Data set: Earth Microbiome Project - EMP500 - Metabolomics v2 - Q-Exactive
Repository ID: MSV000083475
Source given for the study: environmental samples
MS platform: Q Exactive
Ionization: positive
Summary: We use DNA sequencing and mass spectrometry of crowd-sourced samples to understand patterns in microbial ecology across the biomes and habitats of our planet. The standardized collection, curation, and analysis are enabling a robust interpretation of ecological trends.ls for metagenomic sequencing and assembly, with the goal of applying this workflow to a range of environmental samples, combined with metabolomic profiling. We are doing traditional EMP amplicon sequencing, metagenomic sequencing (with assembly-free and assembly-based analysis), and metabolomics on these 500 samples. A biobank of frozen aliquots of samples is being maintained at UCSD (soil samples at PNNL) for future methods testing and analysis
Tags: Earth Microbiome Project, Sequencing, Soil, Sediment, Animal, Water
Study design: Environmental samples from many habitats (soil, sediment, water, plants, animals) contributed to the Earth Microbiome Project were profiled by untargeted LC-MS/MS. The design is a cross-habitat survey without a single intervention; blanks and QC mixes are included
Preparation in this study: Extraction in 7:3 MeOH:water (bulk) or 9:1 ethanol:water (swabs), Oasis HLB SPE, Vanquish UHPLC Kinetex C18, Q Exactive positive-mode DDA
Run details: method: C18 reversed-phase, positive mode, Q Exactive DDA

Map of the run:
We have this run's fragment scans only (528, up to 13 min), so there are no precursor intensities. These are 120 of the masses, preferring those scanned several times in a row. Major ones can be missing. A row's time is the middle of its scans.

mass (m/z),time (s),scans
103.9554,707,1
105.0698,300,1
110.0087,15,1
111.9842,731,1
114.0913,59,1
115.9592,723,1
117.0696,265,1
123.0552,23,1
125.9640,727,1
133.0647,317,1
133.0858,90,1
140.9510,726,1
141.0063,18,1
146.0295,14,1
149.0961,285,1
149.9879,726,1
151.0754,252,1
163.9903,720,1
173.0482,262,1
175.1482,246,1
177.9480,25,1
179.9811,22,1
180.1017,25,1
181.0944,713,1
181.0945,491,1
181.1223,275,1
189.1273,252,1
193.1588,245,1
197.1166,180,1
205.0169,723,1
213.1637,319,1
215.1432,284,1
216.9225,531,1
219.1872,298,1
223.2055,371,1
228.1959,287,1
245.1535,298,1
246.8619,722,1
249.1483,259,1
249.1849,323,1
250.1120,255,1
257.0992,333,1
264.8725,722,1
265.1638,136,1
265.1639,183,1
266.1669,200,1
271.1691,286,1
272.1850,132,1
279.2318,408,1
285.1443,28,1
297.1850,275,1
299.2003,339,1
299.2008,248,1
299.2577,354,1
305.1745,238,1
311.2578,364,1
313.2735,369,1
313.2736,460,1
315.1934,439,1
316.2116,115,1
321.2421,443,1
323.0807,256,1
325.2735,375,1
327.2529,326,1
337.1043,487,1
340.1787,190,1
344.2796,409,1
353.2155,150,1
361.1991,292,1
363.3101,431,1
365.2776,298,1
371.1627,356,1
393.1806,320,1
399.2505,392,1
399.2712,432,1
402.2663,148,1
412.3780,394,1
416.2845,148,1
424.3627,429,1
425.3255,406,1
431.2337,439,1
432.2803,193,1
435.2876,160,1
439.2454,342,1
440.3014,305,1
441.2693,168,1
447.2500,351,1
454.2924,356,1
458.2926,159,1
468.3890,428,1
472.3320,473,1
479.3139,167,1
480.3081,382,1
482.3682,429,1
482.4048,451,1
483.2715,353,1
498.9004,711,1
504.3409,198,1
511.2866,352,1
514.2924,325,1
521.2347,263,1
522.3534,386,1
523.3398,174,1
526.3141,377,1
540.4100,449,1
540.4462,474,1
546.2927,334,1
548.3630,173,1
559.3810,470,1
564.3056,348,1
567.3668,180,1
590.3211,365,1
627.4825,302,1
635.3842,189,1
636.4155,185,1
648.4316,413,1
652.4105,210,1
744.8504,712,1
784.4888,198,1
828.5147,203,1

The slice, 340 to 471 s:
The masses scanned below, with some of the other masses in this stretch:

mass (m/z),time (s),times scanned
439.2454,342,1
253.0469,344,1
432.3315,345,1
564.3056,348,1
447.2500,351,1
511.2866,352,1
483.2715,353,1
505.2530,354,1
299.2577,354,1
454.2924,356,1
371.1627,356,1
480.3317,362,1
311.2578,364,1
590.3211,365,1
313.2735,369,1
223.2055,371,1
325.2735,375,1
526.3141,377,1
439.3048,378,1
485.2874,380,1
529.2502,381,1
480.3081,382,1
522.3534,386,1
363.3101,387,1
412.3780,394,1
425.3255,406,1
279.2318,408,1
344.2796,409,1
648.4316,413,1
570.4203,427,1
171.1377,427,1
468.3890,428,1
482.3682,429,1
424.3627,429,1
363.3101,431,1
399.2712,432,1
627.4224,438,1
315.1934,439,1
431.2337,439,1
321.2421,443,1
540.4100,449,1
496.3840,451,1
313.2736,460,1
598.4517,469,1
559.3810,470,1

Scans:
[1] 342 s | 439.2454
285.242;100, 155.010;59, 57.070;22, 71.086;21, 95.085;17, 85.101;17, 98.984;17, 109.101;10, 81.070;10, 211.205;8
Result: The ion is C20H40O8P+. Estimated probability 0.97. Likely class: Glycerophospholipids.
Peaks:
- 57.070: C4H9+
- 71.086: C5H11+
- 81.070: C6H9+
- 85.101: C6H13+
- 95.085: C7H11+
- 98.984: H4O4P+
- 109.101: C8H13+
- 155.010: C3H8O5P+
- 211.205: C14H27O+
- 285.242: C17H33O3+

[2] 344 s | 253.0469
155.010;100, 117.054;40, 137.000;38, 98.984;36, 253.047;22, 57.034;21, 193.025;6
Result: Candidate ion formulas, none certain: C8H14O7P+, score 0.61; C13H10NaO4+, score 0.26; C10H14KO5+, score 0.09. Top candidate: [M+H]+ of C8H13O7P. Assuming C8H14O7P+: fragment formulas: 193.025 C6H10O5P+, 155.010 C3H8O5P+, 137.000 C3H6O4P+, 117.054 C5H9O3+, 98.984 H4O4P+, 57.034 C3H5O+. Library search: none.

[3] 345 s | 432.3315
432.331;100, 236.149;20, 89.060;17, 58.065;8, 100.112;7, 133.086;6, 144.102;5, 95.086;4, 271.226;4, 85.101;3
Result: LDGTS 13:0, C23H45NO6, [M+H]+; lyso-DGTS or lyso-DGTA betaine lipid by its class-specific fragments. Branching and the place of the chain on the backbone are not determined.
Peaks:
- 58.065: C3H8N+
- 85.101: C6H13+
- 95.086: C7H11+
- 100.112: C6H14N+
- 144.102: C7H14NO2+
- 236.149: C10H22NO5+
- 271.226: C16H31O3+
- 432.331: C23H46NO6+ precursor

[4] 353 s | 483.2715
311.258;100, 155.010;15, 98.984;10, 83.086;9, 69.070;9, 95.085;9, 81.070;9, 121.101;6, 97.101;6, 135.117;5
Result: C22H44O9P+; most likely C22H43O9P as [M+H]+. No structure assigned. Estimated probability 0.97. Likely class: Glycerophospholipids.
Peaks:
- 69.070: C5H9+
- 81.070: C6H9+
- 83.086: C6H11+
- 95.085: C7H11+
- 97.101: C7H13+
- 98.984: H4O4P+
- 121.101: C9H13+
- 135.117: C10H15+
- 155.010: C3H8O5P+
- 311.258: C19H35O3+

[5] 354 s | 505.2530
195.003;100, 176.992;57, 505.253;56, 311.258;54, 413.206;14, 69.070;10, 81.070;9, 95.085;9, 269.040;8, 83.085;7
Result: Appears at about the same time as scan 4, and together they fit one molecule, C22H43O9P, as [M+H]+ there and [M+Na]+ here. Lipid LPG 16:1 (C22H43O9P, [M+Na]+); chains and positions are not fixed. Estimated probability 0.97.
Peaks:
- 69.070: C5H9+
- 81.070: C6H9+
- 83.085: C6H11+
- 95.085: C7H11+
- 176.992: C3H7NaO5P+
- 195.003: C3H9NaO6P+
- 269.040: C6H15NaO8P+
- 311.258: C19H35O3+
- 413.206: C19H35NaO6P+ (loss of C3H8O3)
- 505.253: C22H43NaO9P+ precursor

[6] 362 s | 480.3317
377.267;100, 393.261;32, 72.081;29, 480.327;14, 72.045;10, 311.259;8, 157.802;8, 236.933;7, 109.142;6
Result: Fragments with one fitting formula: 72.081 C4H10N+, 72.045 C3H6NO+. No formula scored well. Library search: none.

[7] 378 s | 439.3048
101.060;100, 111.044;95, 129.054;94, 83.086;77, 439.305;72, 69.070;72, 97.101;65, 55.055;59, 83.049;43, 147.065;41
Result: Candidate ion formulas, none certain: C25H43O6+, score 0.86. Assuming C25H43O6+: peaks explained: 147.065 C6H11O4+, 129.054 C6H9O3+, 111.044 C6H7O2+, 101.060 C5H9O2+, 97.101 C7H13+, 83.086 C6H11+, 83.049 C5H7O+, 69.070 C5H9+, 55.055 C4H7+. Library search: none.

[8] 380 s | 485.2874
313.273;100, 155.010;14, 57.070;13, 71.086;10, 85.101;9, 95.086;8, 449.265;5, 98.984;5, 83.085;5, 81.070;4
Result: Tentatively the lipid LPG 16:0 (C22H45O9P, [M+H]+). Estimated probability 0.69.
Peaks:
- 57.070: C4H9+
- 71.086: C5H11+
- 81.070: C6H9+
- 83.085: C6H11+
- 85.101: C6H13+
- 95.086: C7H11+
- 98.984: H4O4P+
- 155.010: C3H8O5P+
- 313.273: C19H37O3+
- 449.265: C22H42O7P+ (loss of 2 H2O)

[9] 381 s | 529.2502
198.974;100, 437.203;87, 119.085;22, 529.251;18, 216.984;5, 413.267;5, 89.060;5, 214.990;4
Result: Comes out with scan 8, and the two masses fit one molecule, C22H45O9P, as [M+H]+ there and [M+2Na-H]+ here. From this scan alone: Fragments with one fitting formula: 119.085 C9H11+. Candidate ion formulas, none certain: C23H37N4O10+, score 0.16. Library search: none.

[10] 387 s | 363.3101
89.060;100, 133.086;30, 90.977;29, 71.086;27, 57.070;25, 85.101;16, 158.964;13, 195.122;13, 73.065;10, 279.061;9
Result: Tentatively 3,6,9,12-Tetraoxatetracosan-1-ol, CCCCCCCCCCCCOCCOCCOCCOCCO or a related isomer (C20H42O5, [M+H]+). Estimated probability 0.58.
Peaks:
- 57.070: C4H9+
- 71.086: C5H11+
- 73.065: C4H9O+
- 85.101: C6H13+
- 195.122: C8H19O5+

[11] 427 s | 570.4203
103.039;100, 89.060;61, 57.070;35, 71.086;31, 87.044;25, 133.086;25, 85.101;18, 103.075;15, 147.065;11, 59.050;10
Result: Tentatively CCCCCCCCCCCCOCCOCCOCCOCCOCCOCCOCCOCC(=O)O or a related isomer (C28H56O10, [M+NH4]+). Estimated probability 0.53. Likely class: Carboxylic acids and derivatives.
Peaks:
- 57.070: C4H9+
- 59.050: C3H7O+
- 71.086: C5H11+
- 85.101: C6H13+
- 87.044: C4H7O2+
- 89.060: C4H9O2+
- 103.039: C4H7O3+
- 103.075: C5H11O2+
- 133.086: C6H13O3+
- 147.065: C6H11O4+

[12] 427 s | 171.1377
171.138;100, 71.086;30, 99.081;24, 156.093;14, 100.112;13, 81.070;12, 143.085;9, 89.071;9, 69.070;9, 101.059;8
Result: C10H19O2+; most likely C10H18O2 as [M+H]+. No structure assigned. Estimated probability 0.77.
Peaks:
- 69.070: C5H9+
- 71.086: C5H11+
- 81.070: C6H9+ (loss of C4H10O2)
- 99.081: C6H11O+ (loss of C4H8O)
- 101.059: C5H9O2+ (loss of C5H10)
- 171.138: C10H19O2+ precursor

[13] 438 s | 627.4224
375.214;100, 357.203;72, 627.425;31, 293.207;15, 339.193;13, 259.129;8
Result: Best ion formula, uncertain: C36H60NaO7+. Estimated probability 0.82.
Peaks:
- 339.193: C20H28NaO3+
- 357.203: C20H30NaO4+
- 375.214: C20H32NaO5+
- 627.425: C36H60NaO7+ precursor

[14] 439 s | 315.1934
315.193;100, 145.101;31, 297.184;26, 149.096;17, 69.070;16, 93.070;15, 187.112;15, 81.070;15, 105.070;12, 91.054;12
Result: Neutral losses: H2O to 297.184. Fragments with one fitting formula: 149.096 C10H13O+, 145.101 C11H13+, 105.070 C8H9+, 93.070 C7H9+, 91.054 C7H7+, 81.070 C6H9+, 69.070 C5H9+. No formula scored well. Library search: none.

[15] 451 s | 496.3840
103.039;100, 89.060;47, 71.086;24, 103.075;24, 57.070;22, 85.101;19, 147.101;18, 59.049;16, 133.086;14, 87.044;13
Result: Tentatively CCCCCCCCCCCCCOCCOCCOCCOCCOCCOCC(=O)O or a related isomer (C25H50O8, [M+NH4]+). Estimated probability 0.58. Likely class: Carboxylic acids and derivatives.
Peaks:
- 57.070: C4H9+
- 59.049: C3H7O+
- 71.086: C5H11+
- 85.101: C6H13+
- 87.044: C4H7O2+
- 89.060: C4H9O2+
- 103.039: C4H7O3+
- 103.075: C5H11O2+
- 133.086: C6H13O3+
- 147.101: C7H15O3+

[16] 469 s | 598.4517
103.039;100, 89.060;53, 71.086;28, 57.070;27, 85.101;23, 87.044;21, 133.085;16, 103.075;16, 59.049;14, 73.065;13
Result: Tentatively CCCCCCCCCCCCCCOCCOCCOCCOCCOCCOCCOCCOCC(=O)O or a related isomer (C30H60O10, [M+NH4]+). Estimated probability 0.58. Likely class: Carboxylic acids and derivatives.
Peaks:
- 57.070: C4H9+
- 59.049: C3H7O+
- 71.086: C5H11+
- 73.065: C4H9O+
- 85.101: C6H13+
- 87.044: C4H7O2+
- 89.060: C4H9O2+
- 103.039: C4H7O3+
- 103.075: C5H11O2+
- 133.085: C6H13O3+

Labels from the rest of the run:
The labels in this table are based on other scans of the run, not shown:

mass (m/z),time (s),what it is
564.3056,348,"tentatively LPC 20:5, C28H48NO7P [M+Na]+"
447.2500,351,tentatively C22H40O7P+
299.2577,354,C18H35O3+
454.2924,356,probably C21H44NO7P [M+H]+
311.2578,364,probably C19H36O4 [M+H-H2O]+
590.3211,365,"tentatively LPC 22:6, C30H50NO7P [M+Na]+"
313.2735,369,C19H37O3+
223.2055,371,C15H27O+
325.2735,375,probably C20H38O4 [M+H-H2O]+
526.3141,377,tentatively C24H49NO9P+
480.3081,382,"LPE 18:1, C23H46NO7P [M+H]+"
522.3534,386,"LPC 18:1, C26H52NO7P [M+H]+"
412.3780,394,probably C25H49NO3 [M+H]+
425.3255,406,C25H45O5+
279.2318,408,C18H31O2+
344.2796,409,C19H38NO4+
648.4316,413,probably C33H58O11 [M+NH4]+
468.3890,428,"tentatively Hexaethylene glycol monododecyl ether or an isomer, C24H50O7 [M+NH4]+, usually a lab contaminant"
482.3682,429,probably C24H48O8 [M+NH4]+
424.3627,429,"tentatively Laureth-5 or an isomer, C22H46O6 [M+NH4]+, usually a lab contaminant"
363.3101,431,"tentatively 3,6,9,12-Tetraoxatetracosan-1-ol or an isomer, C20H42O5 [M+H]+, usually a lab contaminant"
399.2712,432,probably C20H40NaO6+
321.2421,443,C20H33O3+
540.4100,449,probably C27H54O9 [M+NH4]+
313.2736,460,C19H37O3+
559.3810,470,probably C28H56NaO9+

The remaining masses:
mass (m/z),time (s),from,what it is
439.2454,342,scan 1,C20H40O8P+
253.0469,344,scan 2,not assigned
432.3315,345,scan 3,"LDGTS 13:0, C23H45NO6 [M+H]+"
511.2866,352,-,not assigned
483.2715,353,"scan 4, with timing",probably [M+H]+ of the molecule that gives 505.2530 (LPG 16:1)
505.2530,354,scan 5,"LPG 16:1, C22H43O9P [M+Na]+"
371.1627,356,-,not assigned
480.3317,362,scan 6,not assigned
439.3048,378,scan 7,not assigned
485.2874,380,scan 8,"tentatively LPG 16:0, C22H45O9P [M+H]+"
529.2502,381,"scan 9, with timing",probably [M+2Na-H]+ of the molecule that gives 485.2874 (tentatively LPG 16:0)
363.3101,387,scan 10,"tentatively 3,6,9,12-Tetraoxatetracosan-1-ol or an isomer, C20H42O5 [M+H]+, usually a lab contaminant"
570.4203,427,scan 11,"tentatively CCCCCCCCCCCCOCCOCCOCCOCCOCCOCCOCCOCC(=O)O or an isomer, C28H56O10 [M+NH4]+, usually a lab contaminant"
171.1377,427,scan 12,probably C10H18O2 [M+H]+
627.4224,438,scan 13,tentatively C36H60NaO7+
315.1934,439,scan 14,not assigned
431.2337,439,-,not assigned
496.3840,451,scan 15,"tentatively CCCCCCCCCCCCCOCCOCCOCCOCCOCCOCC(=O)O or an isomer, C25H50O8 [M+NH4]+, usually a lab contaminant"
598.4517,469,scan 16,"tentatively CCCCCCCCCCCCCCOCCOCCOCCOCCOCCOCCOCCOCC(=O)O or an isomer, C30H60O10 [M+NH4]+, usually a lab contaminant"

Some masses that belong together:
- At 354 s, 2 masses probably come from one molecule, LPG 16:1 (C22H43O9P): 505.2530 [M+Na]+ and 483.2715 [M+H]+.
- At 380 s, 2 masses probably come from one molecule, tentatively LPG 16:0 (C22H45O9P): 485.2874 [M+H]+ and 529.2502 [M+2Na-H]+.